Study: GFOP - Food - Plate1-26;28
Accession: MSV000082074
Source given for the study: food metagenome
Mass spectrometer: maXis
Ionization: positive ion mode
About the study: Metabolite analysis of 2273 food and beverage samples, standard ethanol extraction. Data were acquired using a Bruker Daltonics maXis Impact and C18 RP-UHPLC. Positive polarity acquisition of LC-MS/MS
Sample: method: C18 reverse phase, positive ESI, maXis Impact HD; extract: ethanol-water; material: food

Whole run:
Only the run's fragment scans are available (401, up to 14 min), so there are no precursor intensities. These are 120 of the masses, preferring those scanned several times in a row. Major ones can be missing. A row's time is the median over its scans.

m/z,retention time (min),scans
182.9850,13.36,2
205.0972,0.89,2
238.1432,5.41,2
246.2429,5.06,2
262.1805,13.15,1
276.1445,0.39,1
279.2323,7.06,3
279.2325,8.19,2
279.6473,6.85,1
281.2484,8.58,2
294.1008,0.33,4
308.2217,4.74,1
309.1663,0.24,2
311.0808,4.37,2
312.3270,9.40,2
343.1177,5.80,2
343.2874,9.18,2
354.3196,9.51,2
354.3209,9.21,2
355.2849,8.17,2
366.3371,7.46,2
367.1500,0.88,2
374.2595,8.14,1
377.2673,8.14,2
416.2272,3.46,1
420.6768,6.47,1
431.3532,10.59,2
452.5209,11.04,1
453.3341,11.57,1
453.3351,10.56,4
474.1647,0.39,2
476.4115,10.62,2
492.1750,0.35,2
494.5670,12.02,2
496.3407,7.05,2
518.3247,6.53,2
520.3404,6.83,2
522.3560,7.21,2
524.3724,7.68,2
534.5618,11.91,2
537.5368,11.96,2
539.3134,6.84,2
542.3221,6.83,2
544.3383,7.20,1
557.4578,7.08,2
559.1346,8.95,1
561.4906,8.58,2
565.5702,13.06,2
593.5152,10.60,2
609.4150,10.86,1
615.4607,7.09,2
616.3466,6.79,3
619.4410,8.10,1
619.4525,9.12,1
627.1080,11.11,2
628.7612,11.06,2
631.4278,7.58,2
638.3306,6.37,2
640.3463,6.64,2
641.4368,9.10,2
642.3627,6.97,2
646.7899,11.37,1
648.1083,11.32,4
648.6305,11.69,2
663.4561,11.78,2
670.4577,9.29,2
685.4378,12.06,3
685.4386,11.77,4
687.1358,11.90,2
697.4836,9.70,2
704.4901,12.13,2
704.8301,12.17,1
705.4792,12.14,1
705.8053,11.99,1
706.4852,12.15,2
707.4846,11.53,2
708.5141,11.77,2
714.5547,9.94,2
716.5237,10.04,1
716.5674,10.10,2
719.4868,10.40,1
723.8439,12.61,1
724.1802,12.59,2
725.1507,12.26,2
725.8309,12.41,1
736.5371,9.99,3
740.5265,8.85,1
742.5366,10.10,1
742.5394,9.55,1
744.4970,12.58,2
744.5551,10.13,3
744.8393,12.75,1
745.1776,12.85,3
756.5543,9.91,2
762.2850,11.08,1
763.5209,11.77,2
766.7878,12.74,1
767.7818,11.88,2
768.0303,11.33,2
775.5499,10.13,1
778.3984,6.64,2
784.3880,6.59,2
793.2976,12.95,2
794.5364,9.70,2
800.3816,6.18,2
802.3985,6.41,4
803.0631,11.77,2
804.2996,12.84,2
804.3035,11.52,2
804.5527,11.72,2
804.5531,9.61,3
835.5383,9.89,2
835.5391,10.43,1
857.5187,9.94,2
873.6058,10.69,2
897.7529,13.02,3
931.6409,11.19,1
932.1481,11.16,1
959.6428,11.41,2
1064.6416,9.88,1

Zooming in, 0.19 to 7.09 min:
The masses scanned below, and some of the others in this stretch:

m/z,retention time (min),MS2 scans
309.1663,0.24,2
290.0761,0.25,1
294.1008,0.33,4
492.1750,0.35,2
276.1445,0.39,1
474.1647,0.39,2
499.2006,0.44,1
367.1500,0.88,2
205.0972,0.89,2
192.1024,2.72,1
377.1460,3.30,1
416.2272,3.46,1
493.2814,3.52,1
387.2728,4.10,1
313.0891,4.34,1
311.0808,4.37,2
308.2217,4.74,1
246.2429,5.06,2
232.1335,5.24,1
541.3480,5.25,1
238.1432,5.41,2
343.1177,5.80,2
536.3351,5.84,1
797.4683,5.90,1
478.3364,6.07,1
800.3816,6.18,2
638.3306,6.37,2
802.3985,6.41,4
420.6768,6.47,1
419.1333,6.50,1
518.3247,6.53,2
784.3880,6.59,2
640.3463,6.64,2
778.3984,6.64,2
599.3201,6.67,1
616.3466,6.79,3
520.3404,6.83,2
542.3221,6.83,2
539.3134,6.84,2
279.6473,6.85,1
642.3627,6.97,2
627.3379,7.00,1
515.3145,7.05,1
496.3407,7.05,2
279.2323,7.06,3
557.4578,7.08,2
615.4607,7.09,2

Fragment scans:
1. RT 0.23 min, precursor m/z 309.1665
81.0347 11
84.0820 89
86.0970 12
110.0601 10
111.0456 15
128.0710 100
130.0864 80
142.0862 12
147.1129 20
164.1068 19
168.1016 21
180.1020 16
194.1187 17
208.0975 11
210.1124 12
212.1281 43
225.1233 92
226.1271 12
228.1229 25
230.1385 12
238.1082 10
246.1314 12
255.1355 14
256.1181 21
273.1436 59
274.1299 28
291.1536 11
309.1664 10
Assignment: [M+H]+ of C12H24N2O7, probably fructosyl-lysine, NC(CCCCNCC(=O)C(O)C(O)C(O)CO)C(=O)O. Confidence 0.79.
Peaks: 81.0347 = C5H5O+; 84.0820 = C5H10N+; 86.0970 = C5H12N+; 110.0601 = C6H8NO+; 128.0710 = C6H10NO2+; 130.0864 = C6H12NO2+ (*CCCCC(N)C(=O)O); 142.0862 = C7H12NO2+; 147.1129 = C6H15N2O2+ (*NCCCCC(N)C(=O)O); 164.1068 = C10H14NO+; 168.1016 = C9H14NO2+; 180.1020 = C10H14NO2+; 194.1187 = C11H16NO2+; 208.0975 = C11H14NO3+; 210.1124 = C11H16NO3+; 212.1281 = C11H18NO3+; 225.1233 = C11H17N2O3+; 228.1229 = C11H18NO4+; 230.1385 = C11H20NO4+ (loss of CH5NO3); 238.1082 = C12H16NO4+; 255.1355 = C12H19N2O4+ (loss of 3 H2O); 256.1181 = C12H18NO5+ (loss of 2 H2O + NH3); 274.1299 = C12H20NO6+ (loss of H2O + NH3); 309.1664 = precursor
Ranked candidates for C12H24N2O7 [M+H]+: fructosyl-lysine, NC(CCCCNCC(=O)C(O)C(O)C(O)CO)C(=O)O 79%; other 21%

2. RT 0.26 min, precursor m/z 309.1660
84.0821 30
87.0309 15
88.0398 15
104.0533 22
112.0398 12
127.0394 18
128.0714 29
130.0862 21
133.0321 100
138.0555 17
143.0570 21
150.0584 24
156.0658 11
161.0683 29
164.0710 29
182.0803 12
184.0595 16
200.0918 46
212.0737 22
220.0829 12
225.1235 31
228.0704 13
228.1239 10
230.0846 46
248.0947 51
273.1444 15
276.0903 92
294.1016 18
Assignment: Ion formula probably C12H25N2O7+. Some main peaks are unassigned, so the spectrum may be mixed.

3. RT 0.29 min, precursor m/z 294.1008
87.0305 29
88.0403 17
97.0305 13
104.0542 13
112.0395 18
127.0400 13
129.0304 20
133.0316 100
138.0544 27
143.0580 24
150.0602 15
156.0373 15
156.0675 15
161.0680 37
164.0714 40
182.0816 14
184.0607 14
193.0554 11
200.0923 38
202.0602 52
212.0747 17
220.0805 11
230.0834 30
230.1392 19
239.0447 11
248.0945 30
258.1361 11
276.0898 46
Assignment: Ion formula probably C11H20NO6S+. Confidence 0.87. Class: Carboxylic acids and derivatives.
Peaks: 88.0403 = C3H6NO2+; 112.0395 = C5H6NO2+; 127.0400 = C6H7O3+; 133.0316 = C5H9O2S+; 138.0544 = C7H8NO2+; 164.0714 = C9H10NO2+; 182.0816 = C9H12NO3+; 184.0607 = C8H10NO4+; 193.0554 = C10H11NOS+•; 200.0923 = C9H14NO4+ (loss of C2H6O2S); 212.0747 = C10H14NO2S+; 230.1392 = C11H20NO4+ (loss of O2S); 248.0945 = C10H18NO4S+ (loss of CH2O2); 276.0898 = C11H18NO5S+ (loss of H2O)

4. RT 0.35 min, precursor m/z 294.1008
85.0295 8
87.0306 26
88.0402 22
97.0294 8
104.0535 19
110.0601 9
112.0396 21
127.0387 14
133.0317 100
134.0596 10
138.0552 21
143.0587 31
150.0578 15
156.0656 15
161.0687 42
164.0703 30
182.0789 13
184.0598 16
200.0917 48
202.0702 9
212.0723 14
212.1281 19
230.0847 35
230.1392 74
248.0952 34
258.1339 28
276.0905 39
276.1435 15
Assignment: Ion formula probably C11H20NO6S+. Confidence 0.87.
Peaks: 85.0295 = C4H5O2+; 88.0402 = C3H6NO2+; 97.0294 = C5H5O2+; 104.0535 = C4H10NS+; 110.0601 = C6H8NO+; 112.0396 = C5H6NO2+; 127.0387 = C6H7O3+; 133.0317 = C5H9O2S+; 134.0596 = C8H8NO+; 138.0552 = C7H8NO2+; 150.0578 = C5H12NO2S+; 156.0656 = C7H10NO3+; 164.0703 = C9H10NO2+; 200.0917 = C9H14NO4+ (loss of C2H6O2S); 212.1281 = C11H18NO3+ (loss of H2O3S); 230.0847 = C10H16NO3S+ (loss of CH2O2 + H2O); 230.1392 = C11H20NO4+ (loss of O2S); 248.0952 = C10H18NO4S+ (loss of CH2O2); 276.0905 = C11H18NO5S+ (loss of H2O)

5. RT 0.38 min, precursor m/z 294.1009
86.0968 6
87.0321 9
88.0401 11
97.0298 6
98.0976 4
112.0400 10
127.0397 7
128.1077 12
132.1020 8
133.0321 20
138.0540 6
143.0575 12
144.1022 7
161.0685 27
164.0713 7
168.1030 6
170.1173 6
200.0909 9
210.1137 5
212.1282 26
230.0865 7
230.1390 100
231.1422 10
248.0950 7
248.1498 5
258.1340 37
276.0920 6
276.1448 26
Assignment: Ion formula probably C11H20NO6S+. This scan alone may not settle the call. Confidence 0.85.
Peaks: 86.0968 = C5H12N+; 88.0401 = C3H6NO2+; 98.0976 = C6H12N+; 112.0400 = C5H6NO2+; 127.0397 = C6H7O3+; 128.1077 = C7H14NO+; 132.1020 = C6H14NO2+; 133.0321 = C5H9O2S+; 144.1022 = C7H14NO2+; 164.0713 = C9H10NO2+; 168.1030 = C9H14NO2+; 170.1173 = C9H16NO2+; 210.1137 = C11H16NO3+; 212.1282 = C11H18NO3+ (loss of H2O3S); 230.1390 = C11H20NO4+ (loss of O2S); 248.0950 = C10H18NO4S+ (loss of CH2O2); 276.0920 = C11H18NO5S+ (loss of H2O)

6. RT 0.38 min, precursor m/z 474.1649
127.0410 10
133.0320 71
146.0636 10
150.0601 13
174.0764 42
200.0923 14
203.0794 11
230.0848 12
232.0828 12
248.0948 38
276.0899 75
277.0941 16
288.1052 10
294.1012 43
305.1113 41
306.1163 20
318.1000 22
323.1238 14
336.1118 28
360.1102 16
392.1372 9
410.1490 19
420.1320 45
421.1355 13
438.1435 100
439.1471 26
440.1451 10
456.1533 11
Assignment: Neutral losses: 2 H2O to 438.1435, CH2O2 + H2O to 410.1490, C6H12O6 to 294.1012, C12H20O10 to 150.0601. No formula scored well. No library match.

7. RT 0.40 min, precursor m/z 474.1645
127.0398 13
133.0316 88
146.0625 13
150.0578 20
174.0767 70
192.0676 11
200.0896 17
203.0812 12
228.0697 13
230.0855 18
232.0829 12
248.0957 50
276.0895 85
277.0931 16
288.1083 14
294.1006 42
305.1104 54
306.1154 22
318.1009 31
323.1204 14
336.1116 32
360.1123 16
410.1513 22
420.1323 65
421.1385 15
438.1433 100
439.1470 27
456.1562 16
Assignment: C17H32NO12S+; most likely C17H31NO12S as [M+H]+. No structure assigned. This scan alone may not settle the call. Confidence 0.77.
Peaks: 127.0398 = C6H7O3+; 133.0316 = C5H9O2S+; 150.0578 = C5H12NO2S+; 174.0767 = C7H12NO4+; 228.0697 = C10H14NO3S+; 230.0855 = C10H16NO3S+; 232.0829 = C9H14NO6+; 248.0957 = C10H18NO4S+; 276.0895 = C11H18NO5S+; 288.1083 = C12H18NO7+; 294.1006 = C11H20NO6S+; 305.1104 = C9H21O11+; 336.1116 = C13H22NO7S+; 360.1123 = C15H22NO7S+; 410.1513 = C16H28NO9S+ (loss of CH2O2 + H2O); 420.1323 = C17H26NO9S+ (loss of 3 H2O); 438.1433 = C17H28NO10S+ (loss of 2 H2O); 456.1562 = C17H30NO11S+ (loss of H2O)
Ranked candidates for C17H31NO12S [M+H]+: CSCCC(NC1OC(CO)C(OC2OC(CO)C(O)C(O)C2O)C(O)C1O)C(=O)O 15%; CSCCC(NCC1(O)OC(CO)C(OC2OC(CO)C(O)C(O)C2O)C1O)C(=O)O 3%; other 82%

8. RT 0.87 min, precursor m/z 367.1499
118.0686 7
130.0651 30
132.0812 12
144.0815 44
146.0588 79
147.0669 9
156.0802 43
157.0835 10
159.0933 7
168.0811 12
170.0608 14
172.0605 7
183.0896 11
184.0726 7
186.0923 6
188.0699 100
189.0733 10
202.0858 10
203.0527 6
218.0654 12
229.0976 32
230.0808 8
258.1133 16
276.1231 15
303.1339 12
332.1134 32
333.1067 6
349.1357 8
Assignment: [M+H]+ of C17H22N2O7, probably 1-beta-D-Glucopyranosyl-L-tryptophan, NC(Cc1cn(C2OC(CO)C(O)C(O)C2O)c2ccccc12)C(=O)O. Confidence 0.71.
Peaks: 130.0651 = C9H8N+ indolylmethyl (quinolinium); 132.0812 = C9H10N+; 144.0815 = C10H10N+; 156.0802 = C11H10N+; 168.0811 = C12H10N+; 170.0608 = C11H8NO+; 172.0605 = C7H10NO4+; 183.0896 = C9H13NO3+•; 186.0923 = C12H12NO+; 202.0858 = C12H12NO2+; 218.0654 = C8H12NO6+; 229.0976 = C13H13N2O2+; 230.0808 = C13H12NO3+; 258.1133 = C15H16NO3+; 276.1231 = C15H18NO4+ (loss of C2H5NO3); 303.1339 = C16H19N2O4+ (loss of CH2O2 + H2O); 332.1134 = C17H18NO6+ (loss of H2O + NH3)
Ranked candidates for C17H22N2O7 [M+H]+: 1-beta-D-Glucopyranosyl-L-tryptophan, NC(Cc1cn(C2OC(CO)C(O)C(O)C2O)c2ccccc12)C(=O)O 71%; Tryptophan 2-C-mannoside, NC(Cc1c(C2OC(CO)C(O)C(O)C2O)[nH]c2ccccc12)C(=O)O 9%; other 20%

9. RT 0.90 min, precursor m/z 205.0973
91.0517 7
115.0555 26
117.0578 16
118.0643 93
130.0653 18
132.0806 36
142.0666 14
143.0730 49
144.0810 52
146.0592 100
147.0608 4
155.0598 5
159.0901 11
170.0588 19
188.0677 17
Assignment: Composition C11H13N2O2+; not identified further. This scan alone may not settle the call.

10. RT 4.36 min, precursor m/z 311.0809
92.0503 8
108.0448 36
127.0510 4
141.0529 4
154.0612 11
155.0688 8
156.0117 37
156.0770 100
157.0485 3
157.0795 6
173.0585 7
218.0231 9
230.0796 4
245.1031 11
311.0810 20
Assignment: [M+H]+ of C12H14N4O4S, probably Sulfadimethoxine, COc1cc(NS(=O)(=O)c2ccc(N)cc2)nc(OC)n1. Confidence 0.79. Class: Benzene and substituted derivatives.
Peaks: 92.0503 = C6H6N+ (*c1ccc(N)cc1); 108.0448 = C6H6NO+; 154.0612 = C6H8N3O2+ (*Nc1cc(OC)nc(OC)n1); 156.0117 = C6H6NO2S+ (*S(=O)(=O)c1ccc(N)cc1); 156.0770 = C6H10N3O2+ (*Nc1cc(OC)nc(OC)n1); 218.0231 = C6H8N3O4S+ (*S(=O)(=O)Nc1cc(OC)nc(OC)n1); 245.1031 = C12H13N4O2+ (loss of H2O2S); 311.0810 = precursor
Ranked candidates for C12H14N4O4S [M+H]+: Sulfadimethoxine, COc1cc(NS(=O)(=O)c2ccc(N)cc2)nc(OC)n1 79%; sulphamoprine, COc1cc(OC)nc(NS(=O)(=O)c2ccc(N)cc2)n1 9%; Sulfadoxine, COc1ncnc(NS(=O)(=O)c2ccc(N)cc2)c1OC 5%; other 7%

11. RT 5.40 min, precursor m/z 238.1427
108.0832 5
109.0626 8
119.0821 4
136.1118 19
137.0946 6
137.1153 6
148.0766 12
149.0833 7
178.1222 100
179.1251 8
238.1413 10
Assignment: C13H20NO3+; most likely C13H19NO3 as [M+H]+. No structure assigned. Confidence 0.85.
Peaks: 136.1118 = C9H14N+; 148.0766 = C9H10NO+ (loss of C4H10O2); 178.1222 = C11H16NO+ (loss of C2H4O2)

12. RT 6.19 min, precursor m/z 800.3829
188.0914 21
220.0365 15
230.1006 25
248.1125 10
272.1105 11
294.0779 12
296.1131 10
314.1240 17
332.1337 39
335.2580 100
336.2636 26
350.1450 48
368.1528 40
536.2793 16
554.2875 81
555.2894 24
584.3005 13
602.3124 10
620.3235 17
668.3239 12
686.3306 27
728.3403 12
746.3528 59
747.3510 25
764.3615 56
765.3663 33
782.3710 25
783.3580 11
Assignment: Neutral losses: H2O to 782.3710, 2 H2O to 764.3615, 3 H2O to 746.3528, C6H12O6 to 620.3235. No formula scored well. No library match.

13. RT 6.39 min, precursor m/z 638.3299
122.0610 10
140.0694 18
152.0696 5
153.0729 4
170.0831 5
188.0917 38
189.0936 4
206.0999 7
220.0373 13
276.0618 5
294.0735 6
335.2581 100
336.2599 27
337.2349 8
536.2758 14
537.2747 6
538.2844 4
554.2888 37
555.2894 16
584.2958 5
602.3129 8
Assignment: Tentatively Hexosyl LPE 18:3, CCC=CCC=CCC=CCCCCCCCC(=O)OC(CO)COP(=O)(O)OCCNC1OC(CO)C(O)C(O)C1O or a related isomer (C29H52NO12P, [M+H]+). Confidence 0.57.
Peaks: 122.0610 = C7H8NO+; 188.0917 = C8H14NO4+; 220.0373 = C7H11NO5P+; 294.0735 = C10H17NO7P+; 335.2581 = C21H35O3+; 554.2888 = C28H45NO8P+; 602.3129 = C29H49NO10P+ (loss of 2 H2O)
Ranked candidates for C29H52NO12P [M+H]+: Hexosyl LPE 18:3, CCC=CCC=CCC=CCCCCCCCC(=O)OC(CO)COP(=O)(O)OCCNC1OC(CO)C(O)C(O)C1O 19%; CCC=CCC=CCC=CCCCCCCCC(=O)OCC(O)COP(=O)(O)OCCNCC1(O)OCC(O)C(O)C1O (in silico) 7%; CCC=CCC=CCC=CCCCCCCCC(=O)OC(CO)COP(=O)(O)OCCNCC1(O)OCC(O)C(O)C1O (in silico) 4%; other 70%

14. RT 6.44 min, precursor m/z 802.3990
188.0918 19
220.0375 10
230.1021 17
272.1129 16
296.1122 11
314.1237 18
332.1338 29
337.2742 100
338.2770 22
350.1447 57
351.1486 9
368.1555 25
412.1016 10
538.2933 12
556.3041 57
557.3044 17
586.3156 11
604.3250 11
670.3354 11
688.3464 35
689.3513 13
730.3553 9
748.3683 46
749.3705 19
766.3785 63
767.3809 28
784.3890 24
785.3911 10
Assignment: Neutral losses: H2O to 784.3890, 2 H2O to 766.3785, 3 H2O to 748.3683. No formula scored well. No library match.

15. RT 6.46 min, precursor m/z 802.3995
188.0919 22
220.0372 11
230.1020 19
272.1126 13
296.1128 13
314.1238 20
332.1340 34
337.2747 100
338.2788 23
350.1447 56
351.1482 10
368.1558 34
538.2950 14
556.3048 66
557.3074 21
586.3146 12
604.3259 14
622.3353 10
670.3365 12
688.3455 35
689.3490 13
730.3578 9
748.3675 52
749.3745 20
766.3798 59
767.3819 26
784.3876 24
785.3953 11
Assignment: Neutral losses: H2O to 784.3876, 2 H2O to 766.3798, 3 H2O to 748.3675, C6H12O6 to 622.3353. No formula scored well. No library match.

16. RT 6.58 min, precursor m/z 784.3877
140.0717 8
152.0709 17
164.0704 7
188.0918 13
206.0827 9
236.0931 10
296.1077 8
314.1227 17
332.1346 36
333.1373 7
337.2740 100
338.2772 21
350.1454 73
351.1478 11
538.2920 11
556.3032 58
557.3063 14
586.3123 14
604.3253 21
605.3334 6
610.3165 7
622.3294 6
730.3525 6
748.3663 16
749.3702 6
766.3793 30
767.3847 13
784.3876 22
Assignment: Neutral losses: H2O to 766.3793, 2 H2O to 748.3663, C6H12O6 to 604.3253. Small ions: 140.0717 C7H10NO2+. No formula scored well. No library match.

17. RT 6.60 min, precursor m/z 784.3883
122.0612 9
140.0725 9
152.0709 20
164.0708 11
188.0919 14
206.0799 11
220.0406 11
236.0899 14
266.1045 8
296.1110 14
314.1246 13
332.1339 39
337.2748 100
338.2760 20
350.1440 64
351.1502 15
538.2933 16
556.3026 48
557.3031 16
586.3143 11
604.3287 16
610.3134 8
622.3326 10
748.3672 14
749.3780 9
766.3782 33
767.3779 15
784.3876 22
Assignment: Neutral losses: H2O to 766.3782, 2 H2O to 748.3672, C6H12O6 to 604.3287. Small ions: 122.0612 C7H8NO+. No formula scored well. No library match.

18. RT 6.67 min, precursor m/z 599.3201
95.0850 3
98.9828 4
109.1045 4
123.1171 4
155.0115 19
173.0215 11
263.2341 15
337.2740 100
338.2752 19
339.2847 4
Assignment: Ion formula probably C27H52O12P+. This ion alone may not settle the call. Confidence 0.80.
Peaks: 123.1171 = C9H15+; 155.0115 = C3H8O5P+; 173.0215 = C3H10O6P+; 337.2740 = C21H37O3+

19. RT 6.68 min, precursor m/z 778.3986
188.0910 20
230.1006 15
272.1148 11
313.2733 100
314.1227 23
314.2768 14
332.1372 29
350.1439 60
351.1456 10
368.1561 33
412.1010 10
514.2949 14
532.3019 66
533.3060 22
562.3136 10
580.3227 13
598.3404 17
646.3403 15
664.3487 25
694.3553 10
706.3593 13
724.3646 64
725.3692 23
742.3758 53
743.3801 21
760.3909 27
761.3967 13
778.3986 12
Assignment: Neutral losses: H2O to 760.3909, 2 H2O to 742.3758. No formula scored well. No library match.

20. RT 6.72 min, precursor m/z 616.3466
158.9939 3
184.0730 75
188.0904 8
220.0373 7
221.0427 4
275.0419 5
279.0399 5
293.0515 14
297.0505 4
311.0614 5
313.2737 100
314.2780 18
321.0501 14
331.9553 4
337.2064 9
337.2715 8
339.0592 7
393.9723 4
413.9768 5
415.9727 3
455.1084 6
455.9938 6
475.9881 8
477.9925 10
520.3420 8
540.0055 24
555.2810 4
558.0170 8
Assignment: C27H55NO12P+; most likely C27H54NO12P as [M+H]+. No structure assigned. This scan alone may not settle the call. Confidence 0.84.
Peaks: 184.0730 = C5H15NO4P+; 220.0373 = C7H11NO5P+; 275.0419 = C10H11O9+; 313.2737 = C19H37O3+; 520.3420 = C26H51NO7P+ (loss of CH4O5)
Ranked candidates for C27H54NO12P [M+H]+: CCCCCCCCCCCCCCCC(=O)OCC(O)COP(=O)(O)OCCNCC1(O)OCC(O)C(O)C1O 18%; CCCCCCCCCCCCCCCC(=O)OC(CO)COP(=O)(O)OCCNCC1(O)OCC(O)C(O)C1O 8%; other 74%

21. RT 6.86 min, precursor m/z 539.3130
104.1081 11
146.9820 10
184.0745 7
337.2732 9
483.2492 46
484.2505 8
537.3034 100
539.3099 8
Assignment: Neutral losses: C4H8 to 483.2492. Small ions: 104.1081 C5H14NO+. No formula scored well. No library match.

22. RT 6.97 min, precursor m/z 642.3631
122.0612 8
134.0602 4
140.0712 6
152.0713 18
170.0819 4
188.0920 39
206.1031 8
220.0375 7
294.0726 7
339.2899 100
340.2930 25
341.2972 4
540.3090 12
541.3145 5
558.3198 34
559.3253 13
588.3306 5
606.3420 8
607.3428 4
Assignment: Small ions: 152.0713 C8H10NO2+, 140.0712 C7H10NO2+, 122.0612 C7H8NO+. No formula scored well. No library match.

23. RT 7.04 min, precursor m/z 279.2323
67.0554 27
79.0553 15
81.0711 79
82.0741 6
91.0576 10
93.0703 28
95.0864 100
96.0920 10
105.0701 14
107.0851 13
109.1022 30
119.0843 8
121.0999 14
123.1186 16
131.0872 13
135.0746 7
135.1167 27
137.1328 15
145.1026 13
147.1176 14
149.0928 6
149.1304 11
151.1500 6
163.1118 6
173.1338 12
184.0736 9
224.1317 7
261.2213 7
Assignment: Composition C18H31O2+; not identified further. This scan alone may not settle the call. Confidence 0.98.
Peaks: 79.0553 = C6H7+; 81.0711 = C6H9+; 93.0703 = C7H9+; 95.0864 = C7H11+; 105.0701 = C8H9+; 107.0851 = C8H11+; 109.1022 = C8H13+; 135.1167 = C10H15+; 137.1328 = C10H17+; 145.1026 = C11H13+; 147.1176 = C11H15+; 163.1118 = C11H15O+; 261.2213 = C18H29O+ (loss of H2O)

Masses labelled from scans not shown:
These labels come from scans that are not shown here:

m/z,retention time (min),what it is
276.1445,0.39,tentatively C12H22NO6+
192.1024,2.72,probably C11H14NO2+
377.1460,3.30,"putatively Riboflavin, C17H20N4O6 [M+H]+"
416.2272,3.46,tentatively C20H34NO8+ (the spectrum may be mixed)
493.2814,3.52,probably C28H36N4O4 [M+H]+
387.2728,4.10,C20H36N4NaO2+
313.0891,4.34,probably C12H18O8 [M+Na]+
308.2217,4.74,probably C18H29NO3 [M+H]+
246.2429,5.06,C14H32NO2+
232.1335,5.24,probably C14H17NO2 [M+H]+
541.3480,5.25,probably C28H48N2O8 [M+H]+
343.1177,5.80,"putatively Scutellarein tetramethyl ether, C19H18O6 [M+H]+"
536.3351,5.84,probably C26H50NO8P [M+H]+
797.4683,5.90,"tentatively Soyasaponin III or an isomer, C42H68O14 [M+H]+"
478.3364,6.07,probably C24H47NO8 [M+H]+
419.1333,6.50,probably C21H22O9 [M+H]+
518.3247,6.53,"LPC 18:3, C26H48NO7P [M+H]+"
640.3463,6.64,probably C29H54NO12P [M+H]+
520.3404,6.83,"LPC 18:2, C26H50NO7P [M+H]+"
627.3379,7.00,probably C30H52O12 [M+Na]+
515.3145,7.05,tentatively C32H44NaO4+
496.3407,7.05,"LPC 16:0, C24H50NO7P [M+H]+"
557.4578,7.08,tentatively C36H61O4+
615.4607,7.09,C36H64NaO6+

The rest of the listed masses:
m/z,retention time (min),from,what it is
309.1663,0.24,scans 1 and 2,"likely fructosyl-lysine, C12H24N2O7 [M+H]+"
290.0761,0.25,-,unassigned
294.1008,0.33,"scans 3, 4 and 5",tentatively C11H20NO6S+
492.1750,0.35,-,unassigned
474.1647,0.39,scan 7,probably C17H31NO12S [M+H]+
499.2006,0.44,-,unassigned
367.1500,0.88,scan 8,"likely 1-beta-D-Glucopyranosyl-L-tryptophan, C17H22N2O7 [M+H]+"
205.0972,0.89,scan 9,probably C11H13N2O2+
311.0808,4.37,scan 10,"likely Sulfadimethoxine, C12H14N4O4S [M+H]+, often an added standard"
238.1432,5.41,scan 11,probably C13H19NO3 [M+H]+
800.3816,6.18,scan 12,unassigned
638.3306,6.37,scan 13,"tentatively Hexosyl LPE 18:3 or an isomer, C29H52NO12P [M+H]+"
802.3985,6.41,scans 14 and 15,unassigned
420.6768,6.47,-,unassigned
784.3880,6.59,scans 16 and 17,unassigned
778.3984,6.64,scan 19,unassigned
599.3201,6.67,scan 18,tentatively C27H52O12P+
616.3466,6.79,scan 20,probably C27H54NO12P [M+H]+
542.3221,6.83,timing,probably [M+Na]+ of the molecule that gives 520.3404 (LPC 18:2)
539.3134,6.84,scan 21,unassigned
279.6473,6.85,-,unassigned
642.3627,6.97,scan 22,unassigned
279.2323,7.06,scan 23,probably C18H31O2+

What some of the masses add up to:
- At 6.83 min, 2 masses probably come from one molecule, LPC 18:2 (C26H50NO7P): 520.3404 [M+H]+ and 542.3221 [M+Na]+.